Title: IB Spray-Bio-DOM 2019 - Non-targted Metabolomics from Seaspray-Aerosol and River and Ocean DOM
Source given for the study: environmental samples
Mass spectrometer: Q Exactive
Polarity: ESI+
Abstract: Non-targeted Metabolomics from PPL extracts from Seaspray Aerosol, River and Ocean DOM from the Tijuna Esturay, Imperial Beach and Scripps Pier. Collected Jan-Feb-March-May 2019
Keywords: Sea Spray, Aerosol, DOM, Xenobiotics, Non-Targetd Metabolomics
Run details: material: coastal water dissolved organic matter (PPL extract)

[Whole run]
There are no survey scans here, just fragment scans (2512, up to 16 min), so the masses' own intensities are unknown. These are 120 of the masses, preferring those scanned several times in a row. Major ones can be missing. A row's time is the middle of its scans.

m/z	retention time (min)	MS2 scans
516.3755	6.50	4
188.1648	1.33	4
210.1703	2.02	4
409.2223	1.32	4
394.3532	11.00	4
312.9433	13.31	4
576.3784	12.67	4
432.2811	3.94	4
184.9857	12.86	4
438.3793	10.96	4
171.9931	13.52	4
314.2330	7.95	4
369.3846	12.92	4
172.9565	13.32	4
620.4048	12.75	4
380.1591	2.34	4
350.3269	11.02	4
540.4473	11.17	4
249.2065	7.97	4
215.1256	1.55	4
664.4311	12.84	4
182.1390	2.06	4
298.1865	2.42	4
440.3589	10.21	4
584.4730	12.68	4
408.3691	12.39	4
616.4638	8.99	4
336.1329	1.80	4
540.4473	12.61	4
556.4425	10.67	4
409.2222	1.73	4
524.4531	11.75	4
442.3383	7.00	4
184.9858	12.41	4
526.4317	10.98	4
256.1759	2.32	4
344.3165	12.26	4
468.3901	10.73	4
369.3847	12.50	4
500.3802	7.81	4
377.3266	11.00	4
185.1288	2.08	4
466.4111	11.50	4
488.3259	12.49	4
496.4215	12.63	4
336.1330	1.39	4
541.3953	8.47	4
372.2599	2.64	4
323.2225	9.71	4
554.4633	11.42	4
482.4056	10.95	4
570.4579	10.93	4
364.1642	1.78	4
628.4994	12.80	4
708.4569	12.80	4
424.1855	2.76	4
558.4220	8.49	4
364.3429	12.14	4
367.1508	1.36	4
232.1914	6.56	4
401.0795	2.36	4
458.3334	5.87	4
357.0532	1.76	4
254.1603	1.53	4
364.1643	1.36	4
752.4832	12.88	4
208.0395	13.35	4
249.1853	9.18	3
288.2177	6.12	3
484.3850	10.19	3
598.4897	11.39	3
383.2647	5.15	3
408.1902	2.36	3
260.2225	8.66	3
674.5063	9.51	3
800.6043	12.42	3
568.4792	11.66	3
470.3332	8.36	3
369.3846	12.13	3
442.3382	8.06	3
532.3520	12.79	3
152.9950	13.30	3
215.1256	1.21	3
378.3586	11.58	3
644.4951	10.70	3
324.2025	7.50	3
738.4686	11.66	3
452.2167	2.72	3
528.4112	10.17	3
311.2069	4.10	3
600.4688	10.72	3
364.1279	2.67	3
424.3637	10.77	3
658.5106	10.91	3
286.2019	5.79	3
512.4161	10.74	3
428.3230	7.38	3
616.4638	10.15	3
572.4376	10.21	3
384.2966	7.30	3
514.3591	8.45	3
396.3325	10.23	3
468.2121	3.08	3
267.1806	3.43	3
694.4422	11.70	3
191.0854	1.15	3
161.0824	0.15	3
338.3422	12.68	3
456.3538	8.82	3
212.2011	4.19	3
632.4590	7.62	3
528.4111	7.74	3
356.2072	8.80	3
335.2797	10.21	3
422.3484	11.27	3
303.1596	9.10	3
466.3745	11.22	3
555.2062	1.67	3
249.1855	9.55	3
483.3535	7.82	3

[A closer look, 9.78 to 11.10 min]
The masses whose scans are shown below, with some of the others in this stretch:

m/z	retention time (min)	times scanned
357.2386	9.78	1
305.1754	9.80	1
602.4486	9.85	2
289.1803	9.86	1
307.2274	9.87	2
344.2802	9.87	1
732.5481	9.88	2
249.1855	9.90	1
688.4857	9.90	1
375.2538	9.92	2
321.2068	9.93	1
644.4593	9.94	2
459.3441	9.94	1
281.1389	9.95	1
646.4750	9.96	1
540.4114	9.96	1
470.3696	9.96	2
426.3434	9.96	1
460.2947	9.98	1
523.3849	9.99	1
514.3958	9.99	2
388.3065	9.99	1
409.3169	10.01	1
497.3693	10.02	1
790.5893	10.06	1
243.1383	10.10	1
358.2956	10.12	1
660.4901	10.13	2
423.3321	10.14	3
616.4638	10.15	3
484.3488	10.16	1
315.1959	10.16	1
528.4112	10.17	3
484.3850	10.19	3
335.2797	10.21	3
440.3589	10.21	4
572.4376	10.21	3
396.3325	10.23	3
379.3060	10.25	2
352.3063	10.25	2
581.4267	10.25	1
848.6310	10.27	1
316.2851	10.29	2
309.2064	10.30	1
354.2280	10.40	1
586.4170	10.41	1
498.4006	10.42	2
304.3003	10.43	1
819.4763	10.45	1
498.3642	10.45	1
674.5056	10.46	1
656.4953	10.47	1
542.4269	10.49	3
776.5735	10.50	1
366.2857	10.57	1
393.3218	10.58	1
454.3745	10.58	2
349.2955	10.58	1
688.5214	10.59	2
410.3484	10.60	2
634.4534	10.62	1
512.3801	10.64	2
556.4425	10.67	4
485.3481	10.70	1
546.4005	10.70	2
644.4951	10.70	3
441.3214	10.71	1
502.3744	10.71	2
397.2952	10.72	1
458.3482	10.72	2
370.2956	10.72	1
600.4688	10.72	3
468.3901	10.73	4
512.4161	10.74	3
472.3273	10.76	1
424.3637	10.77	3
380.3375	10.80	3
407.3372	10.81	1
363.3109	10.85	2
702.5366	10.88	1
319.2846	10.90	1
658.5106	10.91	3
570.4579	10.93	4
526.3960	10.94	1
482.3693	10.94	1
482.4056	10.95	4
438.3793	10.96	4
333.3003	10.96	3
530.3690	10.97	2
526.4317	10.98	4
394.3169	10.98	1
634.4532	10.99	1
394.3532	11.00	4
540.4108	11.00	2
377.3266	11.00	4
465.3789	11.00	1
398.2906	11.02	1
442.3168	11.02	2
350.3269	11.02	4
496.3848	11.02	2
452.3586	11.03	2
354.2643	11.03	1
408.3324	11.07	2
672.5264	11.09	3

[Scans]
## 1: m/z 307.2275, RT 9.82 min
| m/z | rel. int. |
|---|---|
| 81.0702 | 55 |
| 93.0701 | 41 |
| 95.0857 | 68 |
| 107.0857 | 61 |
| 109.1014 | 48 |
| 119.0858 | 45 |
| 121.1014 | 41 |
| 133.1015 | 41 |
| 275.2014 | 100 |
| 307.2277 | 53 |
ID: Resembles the [M+H-2H2O]+ spectrum of FA 18:2;O3 (m/z 293.2111); the precursor differs by +CH2. (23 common, 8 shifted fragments) Ion formula C19H31O3+. The formula is firmer than the structure.
Fragment ions:
81.0702 = C6H9+
93.0701 = C7H9+
95.0857 = C7H11+
107.0857 = C8H11+
109.1014 = C8H13+ loss of C11H18O3
119.0858 = C9H11+ loss of C10H20O3
121.1014 = C9H13+ loss of C10H18O3
275.2014 = C18H27O2+ loss of CH4O
307.2277 = precursor

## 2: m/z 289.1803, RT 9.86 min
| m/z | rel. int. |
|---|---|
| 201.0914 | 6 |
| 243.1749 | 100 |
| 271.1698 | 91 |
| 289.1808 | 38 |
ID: Ion formula C18H25O3+; adduct and structure open.
Fragment ions:
201.0914 = C13H13O2+ loss of C5H12O
243.1749 = C17H23O+ loss of CH2O2
271.1698 = C18H23O2+ loss of H2O
289.1808 = precursor

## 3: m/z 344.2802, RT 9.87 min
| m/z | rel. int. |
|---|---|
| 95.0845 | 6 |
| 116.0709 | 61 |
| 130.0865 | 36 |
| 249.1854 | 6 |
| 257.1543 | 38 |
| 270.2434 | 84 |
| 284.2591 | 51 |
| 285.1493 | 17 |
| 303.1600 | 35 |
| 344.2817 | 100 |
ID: Ion formula C19H38NO4+; adduct and structure open.
Fragment ions:
116.0709 = C5H10NO2+
130.0865 = C6H12NO2+
249.1854 = C16H25O2+
270.2434 = C16H32NO2+ loss of C3H6O2
284.2591 = C17H34NO2+ loss of C2H4O2
344.2817 = precursor

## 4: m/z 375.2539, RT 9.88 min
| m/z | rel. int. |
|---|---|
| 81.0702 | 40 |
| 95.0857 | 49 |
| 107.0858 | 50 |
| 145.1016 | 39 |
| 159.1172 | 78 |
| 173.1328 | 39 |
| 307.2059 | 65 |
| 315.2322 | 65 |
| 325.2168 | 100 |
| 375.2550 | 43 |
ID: Ion formula C23H35O4+; adduct and structure open.
Fragment ions:
81.0702 = C6H9+
95.0857 = C7H11+
107.0858 = C8H11+
145.1016 = C11H13+
159.1172 = C12H15+
173.1328 = C13H17+
307.2059 = C22H27O+
315.2322 = C21H31O2+ loss of C2H4O2
325.2168 = C22H29O2+
375.2550 = precursor

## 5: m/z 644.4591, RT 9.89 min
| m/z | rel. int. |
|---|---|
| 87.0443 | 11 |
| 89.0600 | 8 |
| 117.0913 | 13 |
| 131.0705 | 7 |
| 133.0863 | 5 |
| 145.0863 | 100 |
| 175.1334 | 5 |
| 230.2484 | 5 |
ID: Likely formula C31H62O12 ([M+NH4]+, ion C31H66NO12+).
Fragment ions:
87.0443 = C4H7O2+
89.0600 = C4H9O2+
117.0913 = C6H13O2+
131.0705 = C6H11O3+
145.0863 = C7H13O3+
175.1334 = C9H19O3+
230.2484 = C14H32NO+

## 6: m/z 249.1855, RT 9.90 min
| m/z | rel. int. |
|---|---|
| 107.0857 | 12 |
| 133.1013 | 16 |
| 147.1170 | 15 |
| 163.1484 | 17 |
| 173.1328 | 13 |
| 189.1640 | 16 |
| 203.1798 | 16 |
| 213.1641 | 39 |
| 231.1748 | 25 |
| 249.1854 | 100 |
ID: Ion formula C16H25O2+; adduct and structure open.
Fragment ions:
107.0857 = C8H11+ loss of C8H14O2
147.1170 = C11H15+ loss of C5H10O2
163.1484 = C12H19+ loss of C4H6O2
173.1328 = C13H17+ loss of C3H8O2
189.1640 = C14H21+ loss of C2H4O2
203.1798 = C15H23+ loss of CH2O2
213.1641 = C16H21+ loss of 2 H2O
231.1748 = C16H23O+ loss of H2O
249.1854 = precursor

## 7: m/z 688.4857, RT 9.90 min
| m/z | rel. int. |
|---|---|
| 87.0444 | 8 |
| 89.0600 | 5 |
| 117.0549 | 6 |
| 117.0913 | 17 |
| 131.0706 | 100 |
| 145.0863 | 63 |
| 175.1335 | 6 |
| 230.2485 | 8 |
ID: Likely formula C33H66O13 ([M+NH4]+, ion C33H70NO13+).
Fragment ions:
87.0444 = C4H7O2+
89.0600 = C4H9O2+
117.0549 = C5H9O3+
117.0913 = C6H13O2+
131.0706 = C6H11O3+
145.0863 = C7H13O3+
175.1335 = C9H19O3+
230.2485 = C14H32NO+

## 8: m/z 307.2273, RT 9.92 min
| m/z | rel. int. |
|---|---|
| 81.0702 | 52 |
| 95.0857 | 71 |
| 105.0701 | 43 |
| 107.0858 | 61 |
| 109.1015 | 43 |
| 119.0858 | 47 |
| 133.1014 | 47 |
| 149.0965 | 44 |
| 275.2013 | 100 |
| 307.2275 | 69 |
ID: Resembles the [M+H-H2O]+ spectrum of FA 18:3;O2 (m/z 293.2111); the precursor differs by +CH2. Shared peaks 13, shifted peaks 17. That gives C19H31O3+. Treat the relationship as a lead only.
Fragment ions:
81.0702 = C6H9+
95.0857 = C7H11+
105.0701 = C8H9+
107.0858 = C8H11+
109.1015 = C8H13+ loss of C11H18O3
119.0858 = C9H11+ loss of C10H20O3
149.0965 = C10H13O+ loss of C9H18O2
275.2013 = C18H27O2+ loss of CH4O
307.2275 = precursor

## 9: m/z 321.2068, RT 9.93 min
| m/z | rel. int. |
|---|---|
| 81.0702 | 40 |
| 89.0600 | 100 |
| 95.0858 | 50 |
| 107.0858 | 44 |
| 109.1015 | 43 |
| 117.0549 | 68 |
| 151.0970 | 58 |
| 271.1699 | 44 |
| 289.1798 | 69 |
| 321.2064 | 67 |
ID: Ion formula C19H29O4+; adduct and structure open.
Fragment ions:
81.0702 = C6H9+
95.0858 = C7H11+
107.0858 = C8H11+
109.1015 = C8H13+
117.0549 = C5H9O3+
151.0970 = C6H15O4+ loss of C13H14
271.1699 = C18H23O2+
289.1798 = C18H25O3+ loss of CH4O
321.2064 = precursor

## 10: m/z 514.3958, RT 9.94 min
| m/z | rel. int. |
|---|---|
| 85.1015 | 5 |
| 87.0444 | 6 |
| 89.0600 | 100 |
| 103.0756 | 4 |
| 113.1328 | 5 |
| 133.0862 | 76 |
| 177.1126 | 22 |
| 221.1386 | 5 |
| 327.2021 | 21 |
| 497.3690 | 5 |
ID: [M+NH4]+ of C25H52O9; best candidate, uncertain: CCCCCCCCCOCCOCCOCCOCCOCCOCCOCCOCCO. Likely class: Organooxygen compounds.
Fragment ions:
85.1015 = C6H13+
87.0444 = C4H7O2+
89.0600 = C4H9O2+
103.0756 = C5H11O2+
113.1328 = C8H17+
177.1126 = C8H17O4+
221.1386 = C10H21O5+
327.2021 = C14H31O8+ loss of C11H25NO
497.3690 = C25H53O9+ loss of NH3
Possible structures for C25H52O9 [M+NH4]+ (probability):
CCCCCCCCCOCCOCCOCCOCCOCCOCCOCCOCCO (0.63)
none of these (0.37)

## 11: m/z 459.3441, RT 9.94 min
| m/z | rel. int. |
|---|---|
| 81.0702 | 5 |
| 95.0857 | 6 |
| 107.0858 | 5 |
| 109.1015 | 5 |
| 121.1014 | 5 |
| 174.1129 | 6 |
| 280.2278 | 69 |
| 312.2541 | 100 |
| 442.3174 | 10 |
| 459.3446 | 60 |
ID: Tentative composition C24H47N2O6+.
Fragment ions:
81.0702 = C6H9+
95.0857 = C7H11+
107.0858 = C8H11+
109.1015 = C8H13+
121.1014 = C9H13+
174.1129 = C8H16NO3+
280.2278 = C17H30NO2+ loss of C7H17NO4
312.2541 = C18H34NO3+ loss of C6H13NO3
442.3174 = C24H44NO6+ loss of NH3
459.3446 = precursor

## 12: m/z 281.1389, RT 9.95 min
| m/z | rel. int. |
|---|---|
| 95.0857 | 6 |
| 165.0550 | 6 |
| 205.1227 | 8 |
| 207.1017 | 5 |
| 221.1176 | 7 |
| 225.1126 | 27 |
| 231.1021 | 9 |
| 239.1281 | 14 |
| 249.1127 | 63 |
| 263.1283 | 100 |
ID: Likely formula C15H20O5 ([M+H]+, ion C15H21O5+).
Fragment ions:
95.0857 = C7H11+ loss of C8H10O5
165.0550 = C9H9O3+ loss of C6H12O2
205.1227 = C13H17O2+ loss of C2H4O3
207.1017 = C12H15O3+ loss of C3H6O2
221.1176 = C13H17O3+ loss of C2H4O2
225.1126 = C12H17O4+ loss of C3H4O
231.1021 = C14H15O3+
239.1281 = C13H19O4+ loss of C2H2O
249.1127 = C14H17O4+ loss of CH4O
263.1283 = C15H19O4+ loss of H2O

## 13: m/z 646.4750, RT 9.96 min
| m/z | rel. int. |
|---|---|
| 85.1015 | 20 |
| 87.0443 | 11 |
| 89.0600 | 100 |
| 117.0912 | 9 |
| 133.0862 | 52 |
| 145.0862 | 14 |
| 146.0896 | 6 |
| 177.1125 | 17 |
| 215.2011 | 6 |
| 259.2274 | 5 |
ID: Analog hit: Polidocanol | CCCCCCCCCCCCOCCOCCOCCOCCOCCOCCOCCOCCOCCO | [M+NH4]+ | delta +46.0055 | +CH2O2. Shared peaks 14, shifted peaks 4. Likely C31H64O12, observed as [M+NH4]+. Treat the relationship as a lead only.
Fragment ions:
85.1015 = C6H13+
87.0443 = C4H7O2+
89.0600 = C4H9O2+
117.0912 = C6H13O2+
177.1125 = C8H17O4+
215.2011 = C13H27O2+
259.2274 = C15H31O3+

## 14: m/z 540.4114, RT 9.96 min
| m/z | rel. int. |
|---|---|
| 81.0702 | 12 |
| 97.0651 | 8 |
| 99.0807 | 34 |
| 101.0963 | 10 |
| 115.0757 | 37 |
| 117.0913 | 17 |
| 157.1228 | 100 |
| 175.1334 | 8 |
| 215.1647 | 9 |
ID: Likely formula C27H54O9 ([M+NH4]+, ion C27H58NO9+).
Fragment ions:
81.0702 = C6H9+
97.0651 = C6H9O+
99.0807 = C6H11O+
101.0963 = C6H13O+
115.0757 = C6H11O2+
117.0913 = C6H13O2+
157.1228 = C9H17O2+
175.1334 = C9H19O3+
215.1647 = C12H23O3+
Possible structures for C27H54O9 [M+NH4]+ (probability):
C=CCOCC(C)OCC(C)OCC(C)OCC(C)OCC(C)OCC(C)OCC(C)OCC(C)O (in silico) (0.20)
none of these (0.80)

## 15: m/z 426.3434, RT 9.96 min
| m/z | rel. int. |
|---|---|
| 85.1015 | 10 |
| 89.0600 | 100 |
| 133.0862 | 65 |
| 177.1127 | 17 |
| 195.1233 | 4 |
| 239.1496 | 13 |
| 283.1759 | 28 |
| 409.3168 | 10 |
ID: [M+NH4]+ of C21H44O7; best candidate, uncertain: CCCCCCCCCOCCOCCOCCOCCOCCOCCO.
Fragment ions:
85.1015 = C6H13+
89.0600 = C4H9O2+
177.1127 = C8H17O4+
195.1233 = C8H19O5+
239.1496 = C10H23O6+ loss of C11H25NO
283.1759 = C12H27O7+ loss of C9H21N
409.3168 = C21H45O7+ loss of NH3
Possible structures for C21H44O7 [M+NH4]+ (probability):
CCCCCCCCCOCCOCCOCCOCCOCCOCCO (0.64)
none of these (0.36)

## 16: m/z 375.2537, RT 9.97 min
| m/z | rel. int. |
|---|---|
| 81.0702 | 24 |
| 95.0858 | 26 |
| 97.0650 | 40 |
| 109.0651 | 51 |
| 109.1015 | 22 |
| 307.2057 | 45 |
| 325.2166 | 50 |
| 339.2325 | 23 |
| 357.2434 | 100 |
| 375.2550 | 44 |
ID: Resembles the [M+H]+ spectrum of a known compound (COC(=O)CCC(C)C1CCC2C3CC(=O)C4CC(O)CCC4(C)C3CCC12C, m/z 405.2999); the precursor differs by -C2H6. 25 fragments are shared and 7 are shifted. That gives C23H34O4 ([M+H]+). The scaffold is a hypothesis.
Fragment ions:
81.0702 = C6H9+
95.0858 = C7H11+
109.0651 = C7H9O+
109.1015 = C8H13+
307.2057 = C22H27O+
325.2166 = C22H29O2+
339.2325 = C23H31O2+ loss of 2 H2O
357.2434 = C23H33O3+ loss of H2O
375.2550 = precursor

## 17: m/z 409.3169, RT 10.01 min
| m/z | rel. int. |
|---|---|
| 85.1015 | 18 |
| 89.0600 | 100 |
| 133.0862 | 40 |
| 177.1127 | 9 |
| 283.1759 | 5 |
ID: Elutes with scan 15, and the two masses fit one molecule, C21H44O7, as [M+NH4]+ there and [M+H]+ here. That would make the ion C21H45O7+.
Fragment ions:
85.1015 = C6H13+
89.0600 = C4H9O2+
177.1127 = C8H17O4+
283.1759 = C12H27O7+ loss of C9H18
Possible structures for C21H44O7 [M+H]+ (probability):
CCCCCCCCCOCCOCCOCCOCCOCCOCCO (0.37)
none of these (0.63)

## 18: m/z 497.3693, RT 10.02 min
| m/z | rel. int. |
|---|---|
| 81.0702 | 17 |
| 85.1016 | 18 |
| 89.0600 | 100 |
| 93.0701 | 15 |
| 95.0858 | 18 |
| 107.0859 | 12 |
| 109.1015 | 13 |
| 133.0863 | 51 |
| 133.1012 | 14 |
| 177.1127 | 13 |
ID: Comes out with scan 10, and together they fit one molecule, C25H52O9, as [M+NH4]+ there and [M+H]+ here. The ion is then C25H53O9+.
Fragment ions:
81.0702 = C6H9+
85.1016 = C6H13+
89.0600 = C4H9O2+
93.0701 = C7H9+
95.0858 = C7H11+
107.0859 = C8H11+
109.1015 = C8H13+
177.1127 = C8H17O4+

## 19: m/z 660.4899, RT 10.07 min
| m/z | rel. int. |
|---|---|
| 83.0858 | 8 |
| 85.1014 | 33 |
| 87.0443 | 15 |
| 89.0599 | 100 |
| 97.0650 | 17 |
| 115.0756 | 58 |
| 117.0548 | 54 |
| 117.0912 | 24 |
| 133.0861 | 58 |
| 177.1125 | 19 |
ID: Likely formula C32H66O12 ([M+NH4]+, ion C32H70NO12+).
Fragment ions:
83.0858 = C6H11+
85.1014 = C6H13+
87.0443 = C4H7O2+
89.0599 = C4H9O2+
97.0650 = C6H9O+
115.0756 = C6H11O2+
117.0548 = C5H9O3+
117.0912 = C6H13O2+
177.1125 = C8H17O4+

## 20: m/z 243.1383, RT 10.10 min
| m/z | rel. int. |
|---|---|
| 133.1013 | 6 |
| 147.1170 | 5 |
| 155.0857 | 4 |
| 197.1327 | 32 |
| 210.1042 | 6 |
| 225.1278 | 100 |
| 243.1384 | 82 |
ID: Ion formula C16H19O2+; adduct and structure open. May be an in-source fragment.
Fragment ions:
147.1170 = C11H15+ loss of C5H4O2
155.0857 = C12H11+ loss of C4H8O2
197.1327 = C15H17+ loss of CH2O2
225.1278 = C16H17O+ loss of H2O
243.1384 = precursor

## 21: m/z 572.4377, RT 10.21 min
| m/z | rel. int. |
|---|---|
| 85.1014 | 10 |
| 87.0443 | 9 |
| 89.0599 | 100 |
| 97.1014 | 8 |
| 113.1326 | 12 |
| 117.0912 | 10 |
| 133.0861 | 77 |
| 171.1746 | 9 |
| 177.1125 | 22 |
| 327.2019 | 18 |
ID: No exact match. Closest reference: Polidocanol, CCCCCCCCCCCCOCCOCCOCCOCCOCCOCCOCCOCCOCCO ([M+NH4]+ 600.4681), shifted by -28.0313 (-C2H4). 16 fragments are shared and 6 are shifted. Likely C28H58O10, observed as [M+NH4]+. Probably C2H4 fewer (chain two carbons shorter); the site is not known. The link is tentative.
Fragment ions:
85.1014 = C6H13+
87.0443 = C4H7O2+
89.0599 = C4H9O2+
97.1014 = C7H13+
113.1326 = C8H17+
117.0912 = C6H13O2+
177.1125 = C8H17O4+
327.2019 = C14H31O8+

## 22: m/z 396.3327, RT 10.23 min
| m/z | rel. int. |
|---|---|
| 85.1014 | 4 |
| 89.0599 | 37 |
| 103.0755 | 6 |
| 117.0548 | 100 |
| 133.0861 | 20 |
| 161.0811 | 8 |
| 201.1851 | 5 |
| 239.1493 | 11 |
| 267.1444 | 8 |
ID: Likely formula C20H42O6 ([M+NH4]+, ion C20H46NO6+).
Fragment ions:
85.1014 = C6H13+
89.0599 = C4H9O2+
103.0755 = C5H11O2+
117.0548 = C5H9O3+
161.0811 = C7H13O4+
201.1851 = C12H25O2+
239.1493 = C10H23O6+ loss of C10H23N
Possible structures for C20H42O6 [M+NH4]+ (probability):
2-[2-[2-[2-(2-decoxyethoxy)ethoxy]ethoxy]ethoxy]ethanol, CCCCCCCCCCOCCOCCOCCOCCOCCO (0.19)
none of these (0.81)

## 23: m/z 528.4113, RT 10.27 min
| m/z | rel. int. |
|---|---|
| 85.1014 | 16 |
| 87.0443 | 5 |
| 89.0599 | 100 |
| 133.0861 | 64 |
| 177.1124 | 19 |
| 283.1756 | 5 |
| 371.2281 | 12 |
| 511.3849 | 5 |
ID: Likely formula C26H54O9 ([M+NH4]+, ion C26H58NO9+).
Fragment ions:
85.1014 = C6H13+
87.0443 = C4H7O2+
89.0599 = C4H9O2+
177.1124 = C8H17O4+
283.1756 = C12H27O7+
371.2281 = C16H35O9+ loss of C10H23N
511.3849 = C26H55O9+ loss of NH3
Possible structures for C26H54O9 [M+NH4]+ (probability):
CCCCCCCCCCC(O)COCCOCCOCCOCCOCCOCCOCCO (0.15)
OCCCCCCCCCCCCOCCOCCOCCOCCOCCOCCOCCO (in silico) (0.05)
CCCCCCCCCCCC(O)OCCOCCOCCOCCOCCOCCOCCO (in silico) (0.03)
none of these (0.77)

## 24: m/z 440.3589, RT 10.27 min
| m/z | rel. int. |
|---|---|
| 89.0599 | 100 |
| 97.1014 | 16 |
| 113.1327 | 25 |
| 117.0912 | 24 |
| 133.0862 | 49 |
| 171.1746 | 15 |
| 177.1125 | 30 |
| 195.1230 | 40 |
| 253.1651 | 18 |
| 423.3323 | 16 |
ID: Likely formula C22H46O7 ([M+NH4]+, ion C22H50NO7+).
Fragment ions:
89.0599 = C4H9O2+
97.1014 = C7H13+
113.1327 = C8H17+
117.0912 = C6H13O2+
171.1746 = C11H23O+
177.1125 = C8H17O4+
195.1230 = C8H19O5+
253.1651 = C11H25O6+ loss of C11H25NO
423.3323 = C22H47O7+ loss of NH3
Possible structures for C22H46O7 [M+NH4]+ (probability):
CCCCCCCCOCC(C)OCC(C)OCCOCCOCCOCCO (in silico) (0.17)
none of these (0.83)

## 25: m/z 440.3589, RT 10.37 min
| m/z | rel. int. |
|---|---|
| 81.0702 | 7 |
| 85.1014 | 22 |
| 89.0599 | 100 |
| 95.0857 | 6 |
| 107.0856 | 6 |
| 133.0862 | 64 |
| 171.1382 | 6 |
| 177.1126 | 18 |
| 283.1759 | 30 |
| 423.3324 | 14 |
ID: Likely formula C22H46O7 ([M+NH4]+, ion C22H50NO7+).
Fragment ions:
81.0702 = C6H9+
85.1014 = C6H13+
89.0599 = C4H9O2+
95.0857 = C7H11+
107.0856 = C8H11+
171.1382 = C10H19O2+
177.1126 = C8H17O4+
283.1759 = C12H27O7+ loss of C10H23N
423.3324 = C22H47O7+ loss of NH3
Possible structures for C22H46O7 [M+NH4]+ (probability):
CCCCCCCCCCOCCOCCOCCOCCOCCOCCO (0.44)
CC(C)CCCCCCCOCCOCCOCCOCCOCCOCCO (0.05)
none of these (0.51)

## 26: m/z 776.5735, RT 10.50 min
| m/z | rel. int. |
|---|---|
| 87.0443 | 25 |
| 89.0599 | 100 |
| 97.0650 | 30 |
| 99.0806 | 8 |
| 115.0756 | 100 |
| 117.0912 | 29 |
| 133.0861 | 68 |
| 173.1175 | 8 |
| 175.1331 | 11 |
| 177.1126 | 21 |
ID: Likely formula C38H78O14 ([M+NH4]+, ion C38H82NO14+).
Fragment ions:
87.0443 = C4H7O2+
89.0599 = C4H9O2+
97.0650 = C6H9O+
99.0806 = C6H11O+
115.0756 = C6H11O2+
117.0912 = C6H13O2+
173.1175 = C9H17O3+
175.1331 = C9H19O3+
177.1126 = C8H17O4+
Possible structures for C38H78O14 [M+NH4]+ (probability):
CCOCC(O)COC(C)COC(C)COC(C)COC(C)COC(C)COC(C)COC(C)COC(C)COC(C)COC(C)COC(C)CO (0.10)
none of these (0.90)

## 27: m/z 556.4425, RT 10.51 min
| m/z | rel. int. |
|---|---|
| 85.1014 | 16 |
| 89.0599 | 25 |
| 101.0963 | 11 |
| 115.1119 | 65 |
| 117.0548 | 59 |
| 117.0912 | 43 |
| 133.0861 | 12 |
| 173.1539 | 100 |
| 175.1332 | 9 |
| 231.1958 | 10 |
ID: Likely formula C28H58O9 ([M+NH4]+, ion C28H62NO9+).
Fragment ions:
85.1014 = C6H13+
89.0599 = C4H9O2+
101.0963 = C6H13O+
115.1119 = C7H15O+
117.0548 = C5H9O3+
117.0912 = C6H13O2+
173.1539 = C10H21O2+
175.1332 = C9H19O3+
231.1958 = C13H27O3+
Possible structures for C28H58O9 [M+NH4]+ (probability):
CCCCOCC(C)OCC(C)OCC(C)OCC(C)OCC(C)OCC(C)OCC(C)OCC(C)O (0.10)
none of these (0.90)

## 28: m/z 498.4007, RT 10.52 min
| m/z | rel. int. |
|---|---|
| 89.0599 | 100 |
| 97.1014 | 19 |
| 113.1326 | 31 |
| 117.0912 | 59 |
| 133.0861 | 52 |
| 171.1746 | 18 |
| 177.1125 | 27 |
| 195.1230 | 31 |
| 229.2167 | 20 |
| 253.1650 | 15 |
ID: Likely formula C25H52O8 ([M+NH4]+, ion C25H56NO8+). Likely class: Organooxygen compounds.
Fragment ions:
89.0599 = C4H9O2+
97.1014 = C7H13+
113.1326 = C8H17+
117.0912 = C6H13O2+
171.1746 = C11H23O+
177.1125 = C8H17O4+
195.1230 = C8H19O5+
229.2167 = C14H29O2+
253.1650 = C11H25O6+
Possible structures for C25H52O8 [M+NH4]+ (probability):
CCCCCCCCOCC(C)OCC(C)OCC(C)OCCOCCOCCOCCO (in silico) (0.17)
none of these (0.83)

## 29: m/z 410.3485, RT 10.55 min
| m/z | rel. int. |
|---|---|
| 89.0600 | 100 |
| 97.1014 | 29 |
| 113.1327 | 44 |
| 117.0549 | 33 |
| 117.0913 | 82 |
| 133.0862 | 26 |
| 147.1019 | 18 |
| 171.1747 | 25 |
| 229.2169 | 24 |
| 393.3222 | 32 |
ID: Likely formula C21H44O6 ([M+NH4]+, ion C21H48NO6+).
Fragment ions:
97.1014 = C7H13+
113.1327 = C8H17+
117.0549 = C5H9O3+
117.0913 = C6H13O2+
147.1019 = C7H15O3+
171.1747 = C11H23O+
393.3222 = C21H45O6+ loss of NH3
Possible structures for C21H44O6 [M+NH4]+ (probability):
CCCCCCCCOCC(C)OCC(C)OCC(C)OCCOCCO (in silico) (0.10)
none of these (0.90)

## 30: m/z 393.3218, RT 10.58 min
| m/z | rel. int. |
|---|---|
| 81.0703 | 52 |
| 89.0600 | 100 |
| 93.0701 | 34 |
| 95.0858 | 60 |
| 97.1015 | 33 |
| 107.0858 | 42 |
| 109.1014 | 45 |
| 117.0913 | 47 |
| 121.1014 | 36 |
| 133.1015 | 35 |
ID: Comes out with scan 29, and the two masses fit one molecule, C21H44O6, as [M+NH4]+ there and [M+H]+ here. The ion is then C21H45O6+.
Fragment ions:
81.0703 = C6H9+
93.0701 = C7H9+
95.0858 = C7H11+
97.1015 = C7H13+
107.0858 = C8H11+
109.1014 = C8H13+
117.0913 = C6H13O2+
121.1014 = C9H13+

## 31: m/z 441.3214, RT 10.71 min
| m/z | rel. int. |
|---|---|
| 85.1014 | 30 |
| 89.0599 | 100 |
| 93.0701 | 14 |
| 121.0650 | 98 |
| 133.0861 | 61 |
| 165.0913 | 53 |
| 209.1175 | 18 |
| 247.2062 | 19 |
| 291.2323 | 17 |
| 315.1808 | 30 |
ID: Likely formula C25H44O6 ([M+H]+, ion C25H45O6+). Likely class: Benzene and substituted derivatives.
Fragment ions:
85.1014 = C6H13+
93.0701 = C7H9+
121.0650 = C8H9O+
165.0913 = C10H13O2+
209.1175 = C12H17O3+
247.2062 = C17H27O+ loss of C8H18O5
291.2323 = C19H31O2+ loss of C6H14O4
315.1808 = C16H27O6+ loss of C9H18
Possible structures for C25H44O6 [M+H]+ (probability):
CCCCCCC(C)(C)c1ccc(OCCOCCOCCOCCOCCO)cc1 (0.23)
CCCCCCCCCc1ccc(OCCOCCOCCOCCOCCO)cc1 (0.22)
none of these (0.55)

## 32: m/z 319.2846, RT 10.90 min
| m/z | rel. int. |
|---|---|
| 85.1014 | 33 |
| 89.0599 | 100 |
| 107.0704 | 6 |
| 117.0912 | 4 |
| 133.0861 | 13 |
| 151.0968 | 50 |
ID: Level 2: Triethylene Glycol Monododecyl Ether | C18H38O4 | [M+H]+ | CCCCCCCCCCCCOCCOCCOCCO The spectrum does not place double bonds or branches.
Fragment ions:
85.1014 = C6H13+
107.0704 = C4H11O3+
151.0968 = C6H15O4+ loss of C12H24

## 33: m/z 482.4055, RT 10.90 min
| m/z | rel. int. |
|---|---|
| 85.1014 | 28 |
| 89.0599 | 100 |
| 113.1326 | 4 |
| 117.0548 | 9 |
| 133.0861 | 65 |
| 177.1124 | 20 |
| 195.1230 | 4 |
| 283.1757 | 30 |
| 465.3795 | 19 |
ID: Likely formula C25H52O7 ([M+NH4]+, ion C25H56NO7+). Likely class: Organooxygen compounds.
Fragment ions:
85.1014 = C6H13+
113.1326 = C8H17+
117.0548 = C5H9O3+
195.1230 = C8H19O5+
283.1757 = C12H27O7+ loss of C13H29N
465.3795 = C25H53O7+ loss of NH3

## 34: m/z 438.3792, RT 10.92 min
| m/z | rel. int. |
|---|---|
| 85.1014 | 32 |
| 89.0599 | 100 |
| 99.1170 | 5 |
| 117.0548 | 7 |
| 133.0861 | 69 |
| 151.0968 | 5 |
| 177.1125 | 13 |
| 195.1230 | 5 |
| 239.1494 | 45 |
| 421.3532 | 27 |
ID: Likely formula C23H48O6 ([M+NH4]+, ion C23H52NO6+).
Fragment ions:
85.1014 = C6H13+
99.1170 = C7H15+
117.0548 = C5H9O3+
151.0968 = C6H15O4+
195.1230 = C8H19O5+
239.1494 = C10H23O6+ loss of C13H29N
421.3532 = C23H49O6+ loss of NH3

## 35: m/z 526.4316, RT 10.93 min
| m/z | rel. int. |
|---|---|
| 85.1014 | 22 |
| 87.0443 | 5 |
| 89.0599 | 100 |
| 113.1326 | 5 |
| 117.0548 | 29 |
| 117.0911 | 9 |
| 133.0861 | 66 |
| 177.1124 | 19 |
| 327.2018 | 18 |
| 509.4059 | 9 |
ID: Likely formula C27H56O8 ([M+NH4]+, ion C27H60NO8+).
Fragment ions:
85.1014 = C6H13+
87.0443 = C4H7O2+
113.1326 = C8H17+
117.0548 = C5H9O3+
117.0911 = C6H13O2+
327.2018 = C14H31O8+ loss of C13H29N
509.4059 = C27H57O8+ loss of NH3
Possible structures for C27H56O8 [M+NH4]+ (probability):
CCCCCCCCCCCCCOCCOCCOCCOCCOCCOCCOCCO (0.19)
CCCCCCCCCCCC(C)OCCOCCOCCOCCOCCOCCOCCO (in silico) (0.10)
none of these (0.71)

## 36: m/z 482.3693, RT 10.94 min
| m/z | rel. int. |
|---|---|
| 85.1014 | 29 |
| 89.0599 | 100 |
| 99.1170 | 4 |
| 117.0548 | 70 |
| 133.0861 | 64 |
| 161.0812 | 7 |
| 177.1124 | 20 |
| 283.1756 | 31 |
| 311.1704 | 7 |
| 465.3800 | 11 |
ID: Likely formula C24H48O8 ([M+NH4]+, ion C24H52NO8+).
Fragment ions:
85.1014 = C6H13+
89.0599 = C4H9O2+
99.1170 = C7H15+
117.0548 = C5H9O3+
161.0812 = C7H13O4+
177.1124 = C8H17O4+
283.1756 = C12H27O7+ loss of C12H25NO
311.1704 = C13H27O8+ loss of C11H25N
Possible structures for C24H48O8 [M+NH4]+ (probability):
CCCCCCCCCCCOCCOCCOCCOCCOCCOCC(=O)OC (in silico) (0.17)
none of these (0.83)

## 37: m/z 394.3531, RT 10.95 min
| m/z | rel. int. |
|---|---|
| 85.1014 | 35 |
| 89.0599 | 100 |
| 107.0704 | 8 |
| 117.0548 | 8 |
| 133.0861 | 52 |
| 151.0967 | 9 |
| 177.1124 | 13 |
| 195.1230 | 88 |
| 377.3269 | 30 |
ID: Likely formula C21H44O5 ([M+NH4]+, ion C21H48NO5+). Likely class: Organooxygen compounds.
Fragment ions:
85.1014 = C6H13+
107.0704 = C4H11O3+
117.0548 = C5H9O3+
151.0967 = C6H15O4+
195.1230 = C8H19O5+ loss of C13H29N
377.3269 = C21H45O5+ loss of NH3
Possible structures for C21H44O5 [M+NH4]+ (probability):
2-[2-[2-(2-tridecoxyethoxy)ethoxy]ethoxy]ethanol, CCCCCCCCCCCCCOCCOCCOCCOCCO (0.39)
2-[2-[2-[2-(11-methyldodecoxy)ethoxy]ethoxy]ethoxy]ethanol, CC(C)CCCCCCCCCCOCCOCCOCCOCCO (0.11)
CCCCCCCCCC(C)CCOCCOCCOCCOCCO (in silico) (0.03)
none of these (0.47)

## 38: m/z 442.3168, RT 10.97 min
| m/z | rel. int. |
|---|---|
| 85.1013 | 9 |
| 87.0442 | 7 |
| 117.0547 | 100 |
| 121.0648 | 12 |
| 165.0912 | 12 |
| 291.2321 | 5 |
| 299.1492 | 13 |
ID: Ion formula C24H44NO6+; adduct and structure open.
Fragment ions:
85.1013 = C6H13+
87.0442 = C4H7O2+
117.0547 = C5H9O3+
121.0648 = C8H9O+
165.0912 = C10H13O2+
291.2321 = C19H31O2+ loss of C5H13NO4
299.1492 = C15H23O6+ loss of C9H21N

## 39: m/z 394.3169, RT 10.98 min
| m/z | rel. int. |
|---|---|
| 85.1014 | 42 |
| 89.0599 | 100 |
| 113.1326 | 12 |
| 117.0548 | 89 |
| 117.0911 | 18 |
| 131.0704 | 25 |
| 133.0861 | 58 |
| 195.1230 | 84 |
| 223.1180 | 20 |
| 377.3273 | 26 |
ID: Likely formula C20H40O6 ([M+NH4]+, ion C20H44NO6+).
Fragment ions:
85.1014 = C6H13+
89.0599 = C4H9O2+
113.1326 = C8H17+
117.0548 = C5H9O3+
117.0911 = C6H13O2+
131.0704 = C6H11O3+
195.1230 = C8H19O5+ loss of C12H25NO
223.1180 = C9H19O6+ loss of C11H25N
Possible structures for C20H40O6 [M+NH4]+ (probability):
CCCCCCCCCCCOCCOCCOCCOCC(=O)OC (in silico) (0.12)
none of these (0.88)

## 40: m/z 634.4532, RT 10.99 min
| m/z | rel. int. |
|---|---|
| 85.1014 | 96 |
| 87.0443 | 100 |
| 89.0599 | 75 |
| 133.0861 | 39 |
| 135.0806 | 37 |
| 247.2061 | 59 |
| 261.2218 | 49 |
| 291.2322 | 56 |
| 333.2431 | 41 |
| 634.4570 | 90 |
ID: [M+NH4]+ of C33H60O10: Nonoxynol-9, CCCCCCCCCc1ccc(OCCOCCOCCOCCOCCOCCOCCOCCOCCO)cc1, or an isomer much like it.
Fragment ions:
85.1014 = C6H13+
87.0443 = C4H7O2+
89.0599 = C4H9O2+
135.0806 = C9H11O+
247.2061 = C17H27O+
261.2218 = C18H29O+
291.2322 = C19H31O2+
333.2431 = C21H33O3+
634.4570 = precursor
Possible structures for C33H60O10 [M+NH4]+ (probability):
Nonoxynol-9, CCCCCCCCCc1ccc(OCCOCCOCCOCCOCCOCCOCCOCCOCCO)cc1 (0.10)
none of these (0.90)

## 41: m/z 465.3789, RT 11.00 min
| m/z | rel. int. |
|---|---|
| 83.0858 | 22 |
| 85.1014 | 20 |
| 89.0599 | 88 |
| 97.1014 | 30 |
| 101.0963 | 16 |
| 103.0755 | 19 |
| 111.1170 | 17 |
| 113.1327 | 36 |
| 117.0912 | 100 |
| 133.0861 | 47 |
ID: Elutes with scan 33, and the two masses fit one molecule, C25H52O7, as [M+NH4]+ there and [M+H]+ here. That would make the ion C25H53O7+.
Fragment ions:
83.0858 = C6H11+
85.1014 = C6H13+
97.1014 = C7H13+
101.0963 = C6H13O+
103.0755 = C5H11O2+
111.1170 = C8H15+
113.1327 = C8H17+
117.0912 = C6H13O2+

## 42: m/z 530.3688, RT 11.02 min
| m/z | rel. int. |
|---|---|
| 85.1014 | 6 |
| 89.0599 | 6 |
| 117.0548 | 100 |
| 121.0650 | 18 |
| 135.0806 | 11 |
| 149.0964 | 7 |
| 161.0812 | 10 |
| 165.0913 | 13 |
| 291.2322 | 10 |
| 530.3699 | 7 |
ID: Tentatively CCCCCCCCCc1ccc(OCCOCCOCCOCCOCCOCC(=O)OC)cc1 or a related isomer (C28H48O8, [M+NH4]+).
Fragment ions:
85.1014 = C6H13+
117.0548 = C5H9O3+
121.0650 = C8H9O+
135.0806 = C9H11O+
149.0964 = C10H13O+
161.0812 = C7H13O4+
165.0913 = C10H13O2+
291.2322 = C19H31O2+
530.3699 = precursor
Possible structures for C28H48O8 [M+NH4]+ (probability):
CCCCCCCCCc1ccc(OCCOCCOCCOCCOCCOCC(=O)OC)cc1 (0.27)
CCCCCCC(C)(C)c1ccc(OCCOCCOCCOCCOCCOCC(=O)OC)cc1 (in silico) (0.09)
none of these (0.64)

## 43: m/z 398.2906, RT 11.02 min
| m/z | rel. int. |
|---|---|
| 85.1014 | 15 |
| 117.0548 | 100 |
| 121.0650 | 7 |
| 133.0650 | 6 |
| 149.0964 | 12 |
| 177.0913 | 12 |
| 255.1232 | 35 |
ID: Ion formula C22H40NO5+; adduct and structure open.
Fragment ions:
85.1014 = C6H13+
117.0548 = C5H9O3+
121.0650 = C8H9O+
133.0650 = C9H9O+
149.0964 = C10H13O+
177.0913 = C11H13O2+
255.1232 = C13H19O5+ loss of C9H21N

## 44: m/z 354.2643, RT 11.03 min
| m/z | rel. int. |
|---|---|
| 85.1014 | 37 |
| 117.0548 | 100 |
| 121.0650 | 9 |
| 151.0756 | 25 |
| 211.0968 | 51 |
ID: Ion formula C20H36NO4+; adduct and structure open.
Fragment ions:
85.1014 = C6H13+
117.0548 = C5H9O3+
121.0650 = C8H9O+
151.0756 = C9H11O2+
211.0968 = C11H15O4+ loss of C9H21N

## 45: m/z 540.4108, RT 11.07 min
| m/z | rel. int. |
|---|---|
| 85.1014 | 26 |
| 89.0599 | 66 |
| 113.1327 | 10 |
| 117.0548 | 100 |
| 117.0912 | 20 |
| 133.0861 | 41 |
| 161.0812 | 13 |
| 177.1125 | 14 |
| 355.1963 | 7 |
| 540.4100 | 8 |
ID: Tentatively CCCCCCCCCCCCOCCOCCOCCOCCOCCOCCOCC(=O)OC or a related isomer (C27H54O9, [M+NH4]+).
Fragment ions:
85.1014 = C6H13+
89.0599 = C4H9O2+
113.1327 = C8H17+
117.0548 = C5H9O3+
117.0912 = C6H13O2+
161.0812 = C7H13O4+
177.1125 = C8H17O4+
355.1963 = C15H31O9+ loss of C12H27N
540.4100 = precursor
Possible structures for C27H54O9 [M+NH4]+ (probability):
CCCCCCCCCCCCOCCOCCOCCOCCOCCOCCOCC(=O)OC (0.41)
CCCCCCCCCCOCCOCCOCCOCCOCCOCCOCCC(=O)OCC (0.04)
none of these (0.55)

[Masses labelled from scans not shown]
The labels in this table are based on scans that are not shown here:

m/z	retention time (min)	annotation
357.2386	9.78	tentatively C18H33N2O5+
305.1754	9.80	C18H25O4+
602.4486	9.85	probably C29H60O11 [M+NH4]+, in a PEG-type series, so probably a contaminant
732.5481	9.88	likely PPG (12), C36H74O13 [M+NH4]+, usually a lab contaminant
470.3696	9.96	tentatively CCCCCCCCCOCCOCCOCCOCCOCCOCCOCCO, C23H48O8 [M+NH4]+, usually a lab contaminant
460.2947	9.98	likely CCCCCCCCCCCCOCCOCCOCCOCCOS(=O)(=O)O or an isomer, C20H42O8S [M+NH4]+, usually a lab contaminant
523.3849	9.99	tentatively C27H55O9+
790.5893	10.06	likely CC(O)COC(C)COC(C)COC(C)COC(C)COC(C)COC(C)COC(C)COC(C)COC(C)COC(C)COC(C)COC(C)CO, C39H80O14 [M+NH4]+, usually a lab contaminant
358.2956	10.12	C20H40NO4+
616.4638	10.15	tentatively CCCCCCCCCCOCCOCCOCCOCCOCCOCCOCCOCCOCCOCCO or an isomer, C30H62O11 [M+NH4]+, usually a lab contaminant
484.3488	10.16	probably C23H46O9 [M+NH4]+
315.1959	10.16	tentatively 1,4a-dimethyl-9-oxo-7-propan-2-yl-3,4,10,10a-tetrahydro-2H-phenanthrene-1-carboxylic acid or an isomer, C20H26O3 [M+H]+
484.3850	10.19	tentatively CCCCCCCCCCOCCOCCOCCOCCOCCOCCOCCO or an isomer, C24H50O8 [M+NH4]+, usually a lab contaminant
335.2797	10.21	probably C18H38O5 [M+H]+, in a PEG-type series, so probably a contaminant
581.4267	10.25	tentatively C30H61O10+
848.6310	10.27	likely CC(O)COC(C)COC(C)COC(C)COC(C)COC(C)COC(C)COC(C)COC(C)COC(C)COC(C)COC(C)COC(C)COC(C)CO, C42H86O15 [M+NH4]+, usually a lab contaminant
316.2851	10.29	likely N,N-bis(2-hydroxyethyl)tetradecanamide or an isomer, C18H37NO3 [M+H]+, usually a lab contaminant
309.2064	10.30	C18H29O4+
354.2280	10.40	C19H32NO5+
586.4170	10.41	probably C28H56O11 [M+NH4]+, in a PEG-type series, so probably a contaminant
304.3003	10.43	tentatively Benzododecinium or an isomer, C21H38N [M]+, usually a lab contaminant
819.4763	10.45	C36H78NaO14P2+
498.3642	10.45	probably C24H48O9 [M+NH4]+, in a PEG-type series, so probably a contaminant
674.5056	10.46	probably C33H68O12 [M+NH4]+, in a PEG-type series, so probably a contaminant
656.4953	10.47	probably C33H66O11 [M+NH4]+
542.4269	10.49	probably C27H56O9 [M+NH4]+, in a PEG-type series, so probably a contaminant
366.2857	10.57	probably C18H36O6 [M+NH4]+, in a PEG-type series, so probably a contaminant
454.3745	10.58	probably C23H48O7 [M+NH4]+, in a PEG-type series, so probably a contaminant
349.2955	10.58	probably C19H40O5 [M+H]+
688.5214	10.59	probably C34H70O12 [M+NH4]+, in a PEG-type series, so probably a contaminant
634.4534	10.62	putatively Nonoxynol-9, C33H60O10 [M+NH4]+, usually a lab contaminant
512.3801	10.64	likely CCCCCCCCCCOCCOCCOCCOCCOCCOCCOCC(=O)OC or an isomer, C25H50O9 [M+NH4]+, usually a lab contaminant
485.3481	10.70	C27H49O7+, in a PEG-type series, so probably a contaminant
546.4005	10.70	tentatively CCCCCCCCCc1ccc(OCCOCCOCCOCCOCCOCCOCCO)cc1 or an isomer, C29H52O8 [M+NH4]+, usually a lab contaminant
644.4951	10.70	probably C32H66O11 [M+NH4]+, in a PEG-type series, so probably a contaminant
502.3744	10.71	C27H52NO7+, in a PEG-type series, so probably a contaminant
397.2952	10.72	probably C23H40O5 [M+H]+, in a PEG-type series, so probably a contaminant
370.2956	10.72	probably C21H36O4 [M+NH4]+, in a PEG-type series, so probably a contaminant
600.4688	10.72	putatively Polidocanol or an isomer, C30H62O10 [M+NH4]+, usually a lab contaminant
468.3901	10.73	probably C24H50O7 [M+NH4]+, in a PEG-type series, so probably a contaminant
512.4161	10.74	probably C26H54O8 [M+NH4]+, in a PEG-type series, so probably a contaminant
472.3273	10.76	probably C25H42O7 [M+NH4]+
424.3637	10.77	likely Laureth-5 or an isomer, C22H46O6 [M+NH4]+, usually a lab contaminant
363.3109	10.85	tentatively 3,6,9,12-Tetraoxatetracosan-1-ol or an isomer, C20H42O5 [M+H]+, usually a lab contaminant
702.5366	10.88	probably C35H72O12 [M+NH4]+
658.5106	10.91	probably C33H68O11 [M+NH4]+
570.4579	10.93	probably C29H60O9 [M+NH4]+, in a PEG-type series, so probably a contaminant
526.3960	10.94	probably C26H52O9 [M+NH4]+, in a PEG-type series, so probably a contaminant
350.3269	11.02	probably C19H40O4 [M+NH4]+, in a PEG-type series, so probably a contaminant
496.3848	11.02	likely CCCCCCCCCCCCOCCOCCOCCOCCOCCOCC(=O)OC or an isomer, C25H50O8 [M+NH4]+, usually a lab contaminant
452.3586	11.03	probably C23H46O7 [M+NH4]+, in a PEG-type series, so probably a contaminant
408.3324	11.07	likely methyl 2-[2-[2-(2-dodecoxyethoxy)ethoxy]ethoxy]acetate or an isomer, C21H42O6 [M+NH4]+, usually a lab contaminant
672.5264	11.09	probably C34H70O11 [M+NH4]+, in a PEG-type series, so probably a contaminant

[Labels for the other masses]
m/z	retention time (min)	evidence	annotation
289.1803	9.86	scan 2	C18H25O3+
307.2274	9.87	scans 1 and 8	C19H31O3+
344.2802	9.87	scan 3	C19H38NO4+
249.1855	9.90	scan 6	C16H25O2+
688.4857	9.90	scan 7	probably C33H66O13 [M+NH4]+
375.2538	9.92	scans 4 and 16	probably C23H34O4 [M+H]+
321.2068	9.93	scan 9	C19H29O4+
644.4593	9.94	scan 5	probably C31H62O12 [M+NH4]+
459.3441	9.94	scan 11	tentatively C24H47N2O6+
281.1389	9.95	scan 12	probably C15H20O5 [M+H]+
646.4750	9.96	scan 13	probably C31H64O12 [M+NH4]+, in a PEG-type series, so probably a contaminant
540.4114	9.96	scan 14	probably C27H54O9 [M+NH4]+
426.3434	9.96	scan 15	tentatively CCCCCCCCCOCCOCCOCCOCCOCCOCCO, C21H44O7 [M+NH4]+, usually a lab contaminant
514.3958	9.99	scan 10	tentatively CCCCCCCCCOCCOCCOCCOCCOCCOCCOCCOCCO, C25H52O9 [M+NH4]+, usually a lab contaminant
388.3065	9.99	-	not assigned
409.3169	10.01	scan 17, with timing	probably [M+H]+ of the molecule that gives 426.3434 (tentatively CCCCCCCCCOCCOCCOCCOCCOCCOCCO), usually a lab contaminant
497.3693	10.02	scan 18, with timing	probably [M+H]+ of the molecule that gives 514.3958 (tentatively CCCCCCCCCOCCOCCOCCOCCOCCOCCOCCOCCO), usually a lab contaminant
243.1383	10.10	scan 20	C16H19O2+
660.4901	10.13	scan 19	probably C32H66O12 [M+NH4]+, in a PEG-type series, so probably a contaminant
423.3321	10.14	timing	probably [M+H]+ of the molecule that gives 440.3589 (C22H46O7), in a PEG-type series, so probably a contaminant
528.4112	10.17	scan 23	probably C26H54O9 [M+NH4]+, in a PEG-type series, so probably a contaminant
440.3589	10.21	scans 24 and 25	probably C22H46O7 [M+NH4]+, in a PEG-type series, so probably a contaminant
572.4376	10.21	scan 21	probably C28H58O10 [M+NH4]+, in a PEG-type series, so probably a contaminant
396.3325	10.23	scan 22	probably C20H42O6 [M+NH4]+, in a PEG-type series, so probably a contaminant
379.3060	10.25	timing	probably [M+H]+ of the molecule that gives 396.3325 (C20H42O6), in a PEG-type series, so probably a contaminant
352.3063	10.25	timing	probably [M+NH4]+ of the molecule that gives 335.2797 (C18H38O5), in a PEG-type series, so probably a contaminant
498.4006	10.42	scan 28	probably C25H52O8 [M+NH4]+, in a PEG-type series, so probably a contaminant
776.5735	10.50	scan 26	probably C38H78O14 [M+NH4]+, in a PEG-type series, so probably a contaminant
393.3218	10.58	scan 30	probably C21H44O6 [M+H]+
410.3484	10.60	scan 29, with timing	probably [M+NH4]+ of the molecule that gives 393.3218 (C21H44O6)
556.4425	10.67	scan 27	probably C28H58O9 [M+NH4]+, in a PEG-type series, so probably a contaminant
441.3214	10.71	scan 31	probably C25H44O6 [M+H]+, in a PEG-type series, so probably a contaminant
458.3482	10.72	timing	probably [M+NH4]+ of the molecule that gives 441.3214 (C25H44O6), in a PEG-type series, so probably a contaminant
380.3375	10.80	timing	probably [M+NH4]+ of the molecule that gives 363.3109 (tentatively 3,6,9,12-Tetraoxatetracosan-1-ol or an isomer), usually a lab contaminant
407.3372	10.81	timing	probably [M+H]+ of the molecule that gives 424.3637 (likely Laureth-5 or an isomer), usually a lab contaminant
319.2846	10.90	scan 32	putatively Triethylene Glycol Monododecyl Ether or an isomer, C18H38O4 [M+H]+, usually a lab contaminant
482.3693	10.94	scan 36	probably C24H48O8 [M+NH4]+, in a PEG-type series, so probably a contaminant
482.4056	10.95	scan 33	probably C25H52O7 [M+NH4]+, in a PEG-type series, so probably a contaminant
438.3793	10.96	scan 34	probably C23H48O6 [M+NH4]+, in a PEG-type series, so probably a contaminant
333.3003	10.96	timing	probably [M+H]+ of the molecule that gives 350.3269 (C19H40O4), in a PEG-type series, so probably a contaminant
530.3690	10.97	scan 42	tentatively CCCCCCCCCc1ccc(OCCOCCOCCOCCOCCOCC(=O)OC)cc1 or an isomer, C28H48O8 [M+NH4]+, usually a lab contaminant
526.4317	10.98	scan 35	probably C27H56O8 [M+NH4]+, in a PEG-type series, so probably a contaminant
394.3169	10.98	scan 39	probably C20H40O6 [M+NH4]+, in a PEG-type series, so probably a contaminant
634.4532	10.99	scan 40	Nonoxynol-9 or an isomer, C33H60O10 [M+NH4]+, usually a lab contaminant
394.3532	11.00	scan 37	probably C21H44O5 [M+NH4]+, in a PEG-type series, so probably a contaminant
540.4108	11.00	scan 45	tentatively CCCCCCCCCCCCOCCOCCOCCOCCOCCOCCOCC(=O)OC or an isomer, C27H54O9 [M+NH4]+, usually a lab contaminant
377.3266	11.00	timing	probably [M+H]+ of the molecule that gives 394.3532 (C21H44O5), in a PEG-type series, so probably a contaminant
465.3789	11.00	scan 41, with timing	probably [M+H]+ of the molecule that gives 482.4056 (C25H52O7), in a PEG-type series, so probably a contaminant
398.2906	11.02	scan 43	C22H40NO5+
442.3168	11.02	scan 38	C24H44NO6+
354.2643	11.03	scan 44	C20H36NO4+

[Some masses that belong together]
- At 9.96 min, 2 masses probably come from one molecule, tentatively CCCCCCCCCOCCOCCOCCOCCOCCOCCO (C21H44O7), usually a lab contaminant: 426.3434 [M+NH4]+ and 409.3169 [M+H]+.
- At 9.99 min, 2 masses probably come from one molecule, tentatively CCCCCCCCCOCCOCCOCCOCCOCCOCCOCCOCCO (C25H52O9), usually a lab contaminant: 514.3958 [M+NH4]+ and 497.3693 [M+H]+.
- At 10.21 min, 2 masses probably come from one molecule, C18H38O5, in a PEG-type series, so probably a contaminant: 335.2797 [M+H]+ and 352.3063 [M+NH4]+.
- At 10.21 min, 2 masses probably come from one molecule, C22H46O7, in a PEG-type series, so probably a contaminant: 440.3589 [M+NH4]+ and 423.3321 [M+H]+.
- At 10.23 min, 2 masses probably come from one molecule, C20H42O6, in a PEG-type series, so probably a contaminant: 396.3325 [M+NH4]+ and 379.3060 [M+H]+.
- At 10.58 min, 2 masses probably come from one molecule, C21H44O6: 393.3218 [M+H]+ and 410.3484 [M+NH4]+.
- At 10.71 min, 2 masses probably come from one molecule, C25H44O6, in a PEG-type series, so probably a contaminant: 441.3214 [M+H]+ and 458.3482 [M+NH4]+.
- At 10.77 min, 2 masses probably come from one molecule, likely Laureth-5 or an isomer (C22H46O6), usually a lab contaminant: 424.3637 [M+NH4]+ and 407.3372 [M+H]+.
- At 10.85 min, 2 masses probably come from one molecule, tentatively 3,6,9,12-Tetraoxatetracosan-1-ol or an isomer (C20H42O5), usually a lab contaminant: 363.3109 [M+H]+ and 380.3375 [M+NH4]+.
- At 10.95 min, 2 masses probably come from one molecule, C25H52O7, in a PEG-type series, so probably a contaminant: 482.4056 [M+NH4]+ and 465.3789 [M+H]+.
- At 11.00 min, 2 masses probably come from one molecule, C21H44O5, in a PEG-type series, so probably a contaminant: 394.3532 [M+NH4]+ and 377.3266 [M+H]+.
- At 11.02 min, 2 masses probably come from one molecule, C19H40O4, in a PEG-type series, so probably a contaminant: 350.3269 [M+NH4]+ and 333.3003 [M+H]+.